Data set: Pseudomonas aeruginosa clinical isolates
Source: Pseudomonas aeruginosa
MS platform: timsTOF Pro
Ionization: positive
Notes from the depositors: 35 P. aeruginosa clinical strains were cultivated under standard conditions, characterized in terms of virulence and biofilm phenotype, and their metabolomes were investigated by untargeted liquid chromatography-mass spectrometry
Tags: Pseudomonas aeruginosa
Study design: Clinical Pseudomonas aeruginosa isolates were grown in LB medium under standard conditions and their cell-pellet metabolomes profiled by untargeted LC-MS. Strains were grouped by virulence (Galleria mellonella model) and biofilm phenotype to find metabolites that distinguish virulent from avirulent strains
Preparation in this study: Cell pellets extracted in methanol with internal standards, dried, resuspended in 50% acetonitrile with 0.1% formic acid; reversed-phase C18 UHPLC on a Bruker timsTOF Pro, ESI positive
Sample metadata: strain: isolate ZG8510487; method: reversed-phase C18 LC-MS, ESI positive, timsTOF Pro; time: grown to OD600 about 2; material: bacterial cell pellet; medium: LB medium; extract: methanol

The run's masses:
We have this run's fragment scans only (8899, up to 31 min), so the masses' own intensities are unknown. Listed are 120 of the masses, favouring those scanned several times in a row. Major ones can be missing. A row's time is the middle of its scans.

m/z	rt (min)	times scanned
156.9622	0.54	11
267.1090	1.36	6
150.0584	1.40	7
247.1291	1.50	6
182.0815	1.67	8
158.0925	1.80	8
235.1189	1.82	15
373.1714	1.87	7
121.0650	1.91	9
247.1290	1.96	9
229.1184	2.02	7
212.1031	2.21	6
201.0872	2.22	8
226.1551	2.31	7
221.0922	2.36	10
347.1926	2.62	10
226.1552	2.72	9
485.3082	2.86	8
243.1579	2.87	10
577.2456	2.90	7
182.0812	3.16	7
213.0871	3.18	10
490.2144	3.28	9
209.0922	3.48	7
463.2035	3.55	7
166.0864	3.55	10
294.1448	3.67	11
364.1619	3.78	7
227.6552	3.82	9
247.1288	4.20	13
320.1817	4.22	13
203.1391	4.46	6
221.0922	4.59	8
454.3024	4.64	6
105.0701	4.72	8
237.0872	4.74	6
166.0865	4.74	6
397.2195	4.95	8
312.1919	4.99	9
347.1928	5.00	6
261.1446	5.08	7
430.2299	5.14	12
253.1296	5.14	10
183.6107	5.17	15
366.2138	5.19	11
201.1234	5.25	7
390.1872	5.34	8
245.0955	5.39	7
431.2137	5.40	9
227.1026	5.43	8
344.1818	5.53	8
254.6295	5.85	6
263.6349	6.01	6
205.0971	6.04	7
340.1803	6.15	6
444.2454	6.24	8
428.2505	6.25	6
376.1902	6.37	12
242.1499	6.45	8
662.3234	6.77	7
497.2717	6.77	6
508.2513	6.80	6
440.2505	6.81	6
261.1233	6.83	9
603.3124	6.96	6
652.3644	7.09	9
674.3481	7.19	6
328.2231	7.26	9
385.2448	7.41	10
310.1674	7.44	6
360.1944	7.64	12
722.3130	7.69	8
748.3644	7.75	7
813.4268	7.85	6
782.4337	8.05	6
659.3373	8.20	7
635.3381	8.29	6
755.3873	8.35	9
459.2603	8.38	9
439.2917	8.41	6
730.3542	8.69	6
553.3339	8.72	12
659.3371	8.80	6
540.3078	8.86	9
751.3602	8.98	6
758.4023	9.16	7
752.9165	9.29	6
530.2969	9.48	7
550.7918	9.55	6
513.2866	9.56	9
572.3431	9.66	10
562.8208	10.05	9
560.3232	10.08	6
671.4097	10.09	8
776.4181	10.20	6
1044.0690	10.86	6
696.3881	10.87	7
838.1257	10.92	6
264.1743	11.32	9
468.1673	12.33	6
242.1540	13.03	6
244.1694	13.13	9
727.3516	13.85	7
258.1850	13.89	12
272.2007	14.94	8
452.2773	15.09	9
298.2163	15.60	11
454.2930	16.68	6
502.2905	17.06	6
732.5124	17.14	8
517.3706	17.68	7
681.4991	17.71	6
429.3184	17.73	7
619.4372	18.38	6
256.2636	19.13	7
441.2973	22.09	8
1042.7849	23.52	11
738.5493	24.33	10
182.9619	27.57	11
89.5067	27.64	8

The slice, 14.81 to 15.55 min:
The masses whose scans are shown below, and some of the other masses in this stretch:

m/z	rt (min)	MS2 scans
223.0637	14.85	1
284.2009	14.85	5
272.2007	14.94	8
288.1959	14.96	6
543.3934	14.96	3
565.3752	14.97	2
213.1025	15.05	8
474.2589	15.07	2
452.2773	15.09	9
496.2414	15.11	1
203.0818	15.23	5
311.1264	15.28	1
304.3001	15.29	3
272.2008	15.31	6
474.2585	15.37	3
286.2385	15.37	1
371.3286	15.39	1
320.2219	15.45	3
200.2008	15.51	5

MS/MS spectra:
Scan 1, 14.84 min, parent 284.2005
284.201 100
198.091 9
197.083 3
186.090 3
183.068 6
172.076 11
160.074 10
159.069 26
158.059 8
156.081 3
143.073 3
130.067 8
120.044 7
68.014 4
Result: Likely formula C19H25NO ([M+H]+, ion C19H26NO+).
Fragment ions:
m/z 284.201 precursor
m/z 198.091 C13H12NO+
m/z 172.076 C11H10NO+
m/z 159.069 C10H9NO+•
m/z 158.059 C10H8NO+
m/z 156.081 C11H10N+
m/z 143.073 C10H9N+•
m/z 120.044 C7H6NO+
m/z 68.014 C3H2NO+

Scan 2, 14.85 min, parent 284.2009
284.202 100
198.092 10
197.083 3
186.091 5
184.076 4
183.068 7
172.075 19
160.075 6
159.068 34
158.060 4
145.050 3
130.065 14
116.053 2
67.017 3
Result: Likely formula C19H25NO ([M+H]+, ion C19H26NO+).
Fragment ions:
m/z 284.202 precursor
m/z 198.092 C13H12NO+
m/z 186.091 C12H12NO+
m/z 184.076 C12H10NO+
m/z 172.075 C11H10NO+
m/z 160.075 C10H10NO+
m/z 159.068 C10H9NO+•
m/z 158.060 C10H8NO+
m/z 130.065 C9H8N+
m/z 67.017 C4H3O+

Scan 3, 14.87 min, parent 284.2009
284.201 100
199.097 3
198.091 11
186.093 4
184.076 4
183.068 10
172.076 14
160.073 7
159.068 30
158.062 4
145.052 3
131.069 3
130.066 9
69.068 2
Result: Likely formula C19H25NO ([M+H]+, ion C19H26NO+).
Fragment ions:
m/z 284.201 precursor
m/z 198.091 C13H12NO+
m/z 184.076 C12H10NO+
m/z 172.076 C11H10NO+
m/z 159.068 C10H9NO+•
m/z 130.066 C9H8N+

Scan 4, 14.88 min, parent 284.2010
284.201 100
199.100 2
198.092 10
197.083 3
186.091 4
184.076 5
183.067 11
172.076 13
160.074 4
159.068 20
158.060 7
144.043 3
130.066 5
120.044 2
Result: Likely formula C19H25NO ([M+H]+, ion C19H26NO+). Likely class: Quinolines and derivatives.
Fragment ions:
m/z 284.201 precursor
m/z 199.100 C13H13NO+•
m/z 198.092 C13H12NO+
m/z 186.091 C12H12NO+
m/z 184.076 C12H10NO+
m/z 172.076 C11H10NO+
m/z 159.068 C10H9NO+•
m/z 158.060 C10H8NO+
m/z 130.066 C9H8N+
m/z 120.044 C7H6NO+

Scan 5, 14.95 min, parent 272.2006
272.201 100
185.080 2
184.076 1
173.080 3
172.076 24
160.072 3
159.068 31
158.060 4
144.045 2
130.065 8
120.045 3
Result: Ion formula C18H26NO+; adduct and structure open.
Fragment ions:
m/z 272.201 precursor
m/z 172.076 C11H10NO+
m/z 159.068 C10H9NO+•
m/z 158.060 C10H8NO+
m/z 144.045 C9H6NO+
m/z 130.065 C9H8N+
m/z 120.045 C7H6NO+

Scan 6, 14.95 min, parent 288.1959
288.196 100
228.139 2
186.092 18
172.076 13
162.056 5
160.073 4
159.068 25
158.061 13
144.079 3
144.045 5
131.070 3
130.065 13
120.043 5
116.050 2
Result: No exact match. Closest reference: a known compound, CCCCCCCCCc1c(C)c(O)c2ccccc2[n+]1[O-] ([M+H]+ 302.2115), shifted by -14.0157 (-CH2). Formula C18H25NO2, [M+H]+. The scaffold is a hypothesis.
Fragment ions:
m/z 288.196 precursor
m/z 228.139 C15H18NO+
m/z 186.092 C12H12NO+
m/z 172.076 C11H10NO+
m/z 162.056 C9H8NO2+
m/z 159.068 C10H9NO+•
m/z 158.061 C10H8NO+
m/z 144.045 C9H6NO+
m/z 130.065 C9H8N+
m/z 116.050 C8H6N+

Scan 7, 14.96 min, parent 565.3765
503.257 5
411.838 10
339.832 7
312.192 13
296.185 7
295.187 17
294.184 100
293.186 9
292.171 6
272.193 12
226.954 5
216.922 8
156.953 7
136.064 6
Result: Ion formula C36H50N2NaO2+; adduct and structure open. A better scan would help confirm this.
Fragment ions:
m/z 294.184 C18H25NNaO+
m/z 292.171 C20H22NO+

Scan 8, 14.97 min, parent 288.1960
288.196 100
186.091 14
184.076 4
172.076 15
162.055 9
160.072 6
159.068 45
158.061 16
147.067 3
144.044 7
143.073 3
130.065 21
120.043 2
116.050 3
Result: Ion formula C18H26NO2+; adduct and structure open.
Fragment ions:
m/z 288.196 precursor
m/z 186.091 C12H12NO+
m/z 172.076 C11H10NO+
m/z 162.055 C9H8NO2+
m/z 159.068 C10H9NO+•
m/z 144.044 C9H6NO+
m/z 130.065 C9H8N+
m/z 116.050 C8H6N+

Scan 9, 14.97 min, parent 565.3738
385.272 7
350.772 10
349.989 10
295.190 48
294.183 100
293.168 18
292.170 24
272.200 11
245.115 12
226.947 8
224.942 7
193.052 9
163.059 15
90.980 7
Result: Ion formula C36H50N2NaO2+; adduct and structure open.
Fragment ions:
m/z 295.190 C18H26NNaO+•
m/z 294.183 C18H25NNaO+
m/z 292.170 C20H22NO+
m/z 272.200 C18H26NO+
m/z 90.980 C3NaO2+

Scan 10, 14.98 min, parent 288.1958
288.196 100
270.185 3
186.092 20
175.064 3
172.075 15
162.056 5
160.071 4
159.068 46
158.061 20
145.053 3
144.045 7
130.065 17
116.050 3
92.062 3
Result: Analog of 2-Nonylquinolin-4(1h)-One (CCCCCCCCCc1cc(=O)c2ccccc2[nH]1); mass difference +15.9949, +O. Likely C18H25NO2, observed as [M+H]+. Treat the relationship as a lead only.
Fragment ions:
m/z 288.196 precursor
m/z 186.092 C12H12NO+
m/z 162.056 C9H8NO2+
m/z 159.068 C10H9NO+•
m/z 158.061 C10H8NO+
m/z 144.045 C9H6NO+
m/z 130.065 C9H8N+
m/z 116.050 C8H6N+

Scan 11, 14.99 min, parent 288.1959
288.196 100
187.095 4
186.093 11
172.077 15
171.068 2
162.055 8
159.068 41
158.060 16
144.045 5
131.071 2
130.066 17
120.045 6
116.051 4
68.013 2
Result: Ion formula C18H26NO2+; adduct and structure open. Likely class: Quinolines and derivatives.
Fragment ions:
m/z 288.196 precursor
m/z 172.077 C11H10NO+
m/z 162.055 C9H8NO2+
m/z 159.068 C10H9NO+•
m/z 158.060 C10H8NO+
m/z 144.045 C9H6NO+
m/z 130.066 C9H8N+
m/z 120.045 C7H6NO+
m/z 68.013 C3H2NO+

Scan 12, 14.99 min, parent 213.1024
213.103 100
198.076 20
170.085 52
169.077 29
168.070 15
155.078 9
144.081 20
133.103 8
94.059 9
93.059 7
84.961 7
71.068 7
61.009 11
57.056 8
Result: Likely formula C13H12N2O ([M+H]+, ion C13H13N2O+).
Possible structures for C13H12N2O [M+H]+ (probability):
39% Harmine, COc1ccc2c(c1)[nH]c1c(C)nccc12
11% 6-Methoxyharman, COc1ccc2[nH]c3c(C)nccc3c2c1
50% not listed
Fragment ions:
m/z 213.103 precursor
m/z 170.085 C11H10N2+•
m/z 169.077 C11H9N2+
m/z 144.081 C10H10N+

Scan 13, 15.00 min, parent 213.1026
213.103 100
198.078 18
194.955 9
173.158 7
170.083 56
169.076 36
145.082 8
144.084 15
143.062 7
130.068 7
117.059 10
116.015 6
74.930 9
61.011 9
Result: Likely formula C13H12N2O ([M+H]+, ion C13H13N2O+).
Fragment ions:
m/z 213.103 precursor
m/z 198.078 C12H10N2O+•
m/z 170.083 C11H10N2+•
m/z 169.076 C11H9N2+

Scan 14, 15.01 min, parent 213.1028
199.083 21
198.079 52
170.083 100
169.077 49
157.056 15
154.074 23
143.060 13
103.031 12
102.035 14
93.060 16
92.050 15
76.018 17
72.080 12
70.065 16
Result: Likely formula C13H12N2O ([M+H]+, ion C13H13N2O+).
Possible structures for C13H12N2O [M+H]+ (probability):
35% Harmine, COc1ccc2c(c1)[nH]c1c(C)nccc12
7% 6-Methoxyharman, COc1ccc2[nH]c3c(C)nccc3c2c1
58% not listed
Fragment ions:
m/z 198.079 C12H10N2O+•
m/z 170.083 C11H10N2+•
m/z 169.077 C11H9N2+
m/z 143.060 C9H7N2+
m/z 92.050 C6H6N+
m/z 70.065 C4H8N+

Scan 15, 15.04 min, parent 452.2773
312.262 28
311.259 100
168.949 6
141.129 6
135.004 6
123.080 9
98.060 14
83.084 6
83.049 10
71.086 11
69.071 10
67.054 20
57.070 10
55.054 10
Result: lysophosphatidylethanolamine; LPE 16:1; C21H42NO7P; [M+H]+.
Fragment ions:
m/z 311.259 C19H35O3+
m/z 123.080 C8H11O+
m/z 98.060 C5H8NO+
m/z 83.049 C5H7O+
m/z 71.086 C5H11+
m/z 67.054 C5H7+
m/z 57.070 C4H9+
m/z 55.054 C4H7+

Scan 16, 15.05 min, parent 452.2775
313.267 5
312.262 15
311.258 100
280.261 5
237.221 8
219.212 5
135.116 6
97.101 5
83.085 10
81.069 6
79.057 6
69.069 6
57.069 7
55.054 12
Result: Lipid: LPE 16:1 (C21H42NO7P, [M+H]+).
Fragment ions:
m/z 311.258 C19H35O3+
m/z 237.221 C16H29O+
m/z 219.212 C16H27+
m/z 135.116 C10H15+
m/z 97.101 C7H13+
m/z 83.085 C6H11+
m/z 81.069 C6H9+
m/z 69.069 C5H9+
m/z 57.069 C4H9+
m/z 55.054 C4H7+

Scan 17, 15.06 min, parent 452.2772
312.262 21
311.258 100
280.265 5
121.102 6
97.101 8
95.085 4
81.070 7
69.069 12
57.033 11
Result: LPE 16:1, C21H42NO7P, [M+H]+; lysophosphatidylethanolamine by its class-specific fragments.
Fragment ions:
m/z 311.258 C19H35O3+
m/z 121.102 C9H13+
m/z 97.101 C7H13+
m/z 95.085 C7H11+
m/z 81.070 C6H9+
m/z 69.069 C5H9+
m/z 57.033 C3H5O+

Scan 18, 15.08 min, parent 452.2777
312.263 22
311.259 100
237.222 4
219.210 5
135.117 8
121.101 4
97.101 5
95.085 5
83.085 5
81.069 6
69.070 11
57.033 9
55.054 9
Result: Fragments are those of a lysophosphatidylethanolamine. Mass fits LPE 16:1, C21H42NO7P, as [M+H]+. The chain is known only by its carbons and double bonds.
Fragment ions:
m/z 311.259 C19H35O3+
m/z 237.222 C16H29O+
m/z 219.210 C16H27+
m/z 135.117 C10H15+
m/z 121.101 C9H13+
m/z 97.101 C7H13+
m/z 95.085 C7H11+
m/z 83.085 C6H11+
m/z 81.069 C6H9+
m/z 69.070 C5H9+
m/z 57.033 C3H5O+
m/z 55.054 C4H7+

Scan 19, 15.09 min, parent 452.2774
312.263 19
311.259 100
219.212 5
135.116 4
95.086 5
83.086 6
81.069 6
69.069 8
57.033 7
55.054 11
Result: Level 3: LPE 16:1 | C21H42NO7P | [M+H]+.
Fragment ions:
m/z 311.259 C19H35O3+
m/z 219.212 C16H27+
m/z 135.116 C10H15+
m/z 95.086 C7H11+
m/z 83.086 C6H11+
m/z 69.069 C5H9+
m/z 57.033 C3H5O+
m/z 55.054 C4H7+

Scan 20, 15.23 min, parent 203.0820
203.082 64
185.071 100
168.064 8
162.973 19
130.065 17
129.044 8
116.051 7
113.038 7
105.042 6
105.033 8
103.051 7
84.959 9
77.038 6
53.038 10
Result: Likely formula C11H10N2O2 ([M+H]+, ion C11H11N2O2+).
Possible structures for C11H10N2O2 [M+H]+ (probability):
39% Vasicinone, O=c1c2ccccc2nc2n1CCC2O
61% not listed
Fragment ions:
m/z 203.082 precursor
m/z 185.071 C11H9N2O+
m/z 130.065 C9H8N+
m/z 129.044 C8H5N2+
m/z 113.038 C9H5+
m/z 105.033 C7H5O+
m/z 103.051 C3H7N2O2+
m/z 77.038 C6H5+
m/z 53.038 C4H5+

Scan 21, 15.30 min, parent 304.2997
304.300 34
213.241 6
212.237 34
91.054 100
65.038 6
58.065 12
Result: [M]+ of C21H38N: Benzododecinium, CCCCCCCCCCCC[N+](C)(C)Cc1ccccc1, or an isomer much like it.
Fragment ions:
m/z 304.300 precursor
m/z 212.237 C14H30N+
m/z 91.054 C7H7+
m/z 58.065 C3H8N+

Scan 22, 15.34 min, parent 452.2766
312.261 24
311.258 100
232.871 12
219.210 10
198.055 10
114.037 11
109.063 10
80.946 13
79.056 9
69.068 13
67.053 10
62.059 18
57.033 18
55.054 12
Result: Level 3: LPE 16:1 | C21H42NO7P | [M+H]+.
Fragment ions:
m/z 311.258 C19H35O3+
m/z 57.033 C3H5O+
m/z 55.054 C4H7+

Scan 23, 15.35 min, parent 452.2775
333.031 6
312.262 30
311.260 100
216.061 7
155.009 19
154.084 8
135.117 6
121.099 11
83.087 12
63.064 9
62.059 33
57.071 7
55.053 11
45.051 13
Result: Lipid: LPE 16:1 (C21H42NO7P, [M+H]+).
Fragment ions:
m/z 311.260 C19H35O3+
m/z 135.117 C10H15+
m/z 83.087 C6H11+
m/z 57.071 C4H9+
m/z 55.053 C4H7+

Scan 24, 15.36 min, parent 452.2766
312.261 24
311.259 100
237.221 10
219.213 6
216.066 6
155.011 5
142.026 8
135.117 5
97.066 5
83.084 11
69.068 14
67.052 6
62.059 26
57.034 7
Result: LPE 16:1, C21H42NO7P, [M+H]+; lysophosphatidylethanolamine by its class-specific fragments.
Fragment ions:
m/z 311.259 C19H35O3+
m/z 237.221 C16H29O+
m/z 155.011 C3H8O5P+
m/z 142.026 C2H9NO4P+
m/z 135.117 C10H15+
m/z 62.059 C2H8NO+
m/z 57.034 C3H5O+

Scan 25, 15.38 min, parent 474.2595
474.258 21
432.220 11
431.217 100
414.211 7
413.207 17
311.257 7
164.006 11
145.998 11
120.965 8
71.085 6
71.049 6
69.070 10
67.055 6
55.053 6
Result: Likely formula C21H42NO7P ([M+Na]+, ion C21H42NNaO7P+).
Fragment ions:
m/z 474.258 precursor
m/z 431.217 C19H37NaO7P+
m/z 413.207 C19H35NaO6P+
m/z 145.998 C2H6NNaO3P+
m/z 71.085 C5H11+
m/z 71.049 C4H7O+
m/z 69.070 C5H9+
m/z 67.055 C5H7+
m/z 55.053 C4H7+

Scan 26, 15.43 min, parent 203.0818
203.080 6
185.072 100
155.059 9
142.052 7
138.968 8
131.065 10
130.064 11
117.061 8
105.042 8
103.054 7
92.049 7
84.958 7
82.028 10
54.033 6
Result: [M+H]+ of C11H10N2O2, probably Vasicinone, O=c1c2ccccc2nc2n1CCC2O. Likely class: Diazanaphthalenes. A better scan would help confirm this.
Possible structures for C11H10N2O2 [M+H]+ (probability):
83% Vasicinone, O=c1c2ccccc2nc2n1CCC2O
17% not listed
Fragment ions:
m/z 203.080 precursor
m/z 185.072 C11H9N2O+
m/z 130.064 C9H8N+
m/z 103.054 C8H7+
m/z 92.049 C6H6N+

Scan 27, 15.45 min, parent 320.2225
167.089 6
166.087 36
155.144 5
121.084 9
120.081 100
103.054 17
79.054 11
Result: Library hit: Phe-C10:0; C19H29NO3; [M+H]+; CCCCCCCCCC(=O)NC(Cc1ccccc1)C(=O)O.
Fragment ions:
m/z 166.087 C9H12NO2+ from *NC(Cc1ccccc1)C(=O)O
m/z 155.144 C10H19O+ from *C(=O)CCCCCCCCC
m/z 120.081 C8H10N+ phenylalanine immonium
m/z 103.054 C8H7+

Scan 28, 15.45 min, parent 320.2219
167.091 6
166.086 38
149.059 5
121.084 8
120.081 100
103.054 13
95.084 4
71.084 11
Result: [M+H]+, C19H29NO3, CCCCCCCCCC(=O)NC(Cc1ccccc1)C(=O)O, Phe-C10:0 [level 2].
Fragment ions:
m/z 166.086 C9H12NO2+ from *NC(Cc1ccccc1)C(=O)O
m/z 149.059 C9H9O2+ from *C(Cc1ccccc1)C(=O)O
m/z 120.081 C8H10N+ phenylalanine immonium
m/z 103.054 C8H7+

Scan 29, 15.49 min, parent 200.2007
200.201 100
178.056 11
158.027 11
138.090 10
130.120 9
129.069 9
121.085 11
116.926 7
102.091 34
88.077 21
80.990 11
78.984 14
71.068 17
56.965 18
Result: Likely formula C12H25NO ([M+H]+, ion C12H26NO+).

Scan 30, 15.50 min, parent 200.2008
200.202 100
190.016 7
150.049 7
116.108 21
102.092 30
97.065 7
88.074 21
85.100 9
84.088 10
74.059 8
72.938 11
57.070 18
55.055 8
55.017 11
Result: Likely formula C12H25NO ([M+H]+, ion C12H26NO+).
Possible structures for C12H25NO [M+H]+ (probability):
36% Dodecanamide, CCCCCCCCCCCC(N)=O
64% not listed
Fragment ions:
m/z 200.202 precursor
m/z 116.108 C6H14NO+
m/z 102.092 C5H12NO+
m/z 97.065 C6H9O+
m/z 85.100 C6H13+
m/z 74.059 C3H8NO+
m/z 57.070 C4H9+
m/z 55.055 C4H7+
m/z 55.017 C3H3O+

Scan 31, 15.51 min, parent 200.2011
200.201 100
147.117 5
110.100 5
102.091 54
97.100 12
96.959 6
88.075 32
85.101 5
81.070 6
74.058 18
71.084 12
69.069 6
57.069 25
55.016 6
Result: Likely formula C12H25NO ([M+H]+, ion C12H26NO+). A better scan would help confirm this.
Possible structures for C12H25NO [M+H]+ (probability):
42% Dodecanamide, CCCCCCCCCCCC(N)=O
58% not listed
Fragment ions:
m/z 200.201 precursor
m/z 102.091 C5H12NO+
m/z 88.075 C4H10NO+
m/z 85.101 C6H13+
m/z 81.070 C6H9+

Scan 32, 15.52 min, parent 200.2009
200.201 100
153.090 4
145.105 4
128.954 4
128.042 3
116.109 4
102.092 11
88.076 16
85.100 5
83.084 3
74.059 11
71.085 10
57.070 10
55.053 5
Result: Ion formula C12H26NO+; adduct and structure open. A better scan would help confirm this.

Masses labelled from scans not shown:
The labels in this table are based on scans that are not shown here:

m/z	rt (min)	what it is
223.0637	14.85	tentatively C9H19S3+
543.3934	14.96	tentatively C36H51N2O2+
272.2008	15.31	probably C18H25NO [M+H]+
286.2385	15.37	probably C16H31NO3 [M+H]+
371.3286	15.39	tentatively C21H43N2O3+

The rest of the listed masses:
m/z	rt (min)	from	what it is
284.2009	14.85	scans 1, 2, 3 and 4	probably C19H25NO [M+H]+
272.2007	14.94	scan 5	C18H26NO+
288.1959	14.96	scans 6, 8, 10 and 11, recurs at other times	probably C18H25NO2 [M+H]+ (perhaps background, or a peak's tail)
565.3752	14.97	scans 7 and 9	probably C36H50N2NaO2+
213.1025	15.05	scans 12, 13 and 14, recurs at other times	probably C13H12N2O [M+H]+ (perhaps background, or a peak's tail)
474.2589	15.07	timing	probably [M+Na]+ of the molecule that gives 452.2773 (LPE 16:1)
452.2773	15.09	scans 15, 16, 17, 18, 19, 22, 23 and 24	LPE 16:1, C21H42NO7P [M+H]+
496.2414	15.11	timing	probably [M+2Na-H]+ of the molecule that gives 452.2773 (LPE 16:1)
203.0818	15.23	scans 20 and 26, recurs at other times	likely Vasicinone, C11H10N2O2 [M+H]+ (perhaps background, or a peak's tail)
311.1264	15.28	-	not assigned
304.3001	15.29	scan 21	Benzododecinium or an isomer, C21H38N [M]+, usually a lab contaminant
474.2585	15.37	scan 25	probably C21H42NO7P [M+Na]+
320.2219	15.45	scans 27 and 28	putatively Phe-C10:0, C19H29NO3 [M+H]+
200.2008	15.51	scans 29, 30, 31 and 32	probably C12H25NO [M+H]+

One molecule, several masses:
- At 15.09 min, 3 masses probably come from one molecule, LPE 16:1 (C21H42NO7P): 452.2773 [M+H]+, 474.2589 [M+Na]+ and 496.2414 [M+2Na-H]+.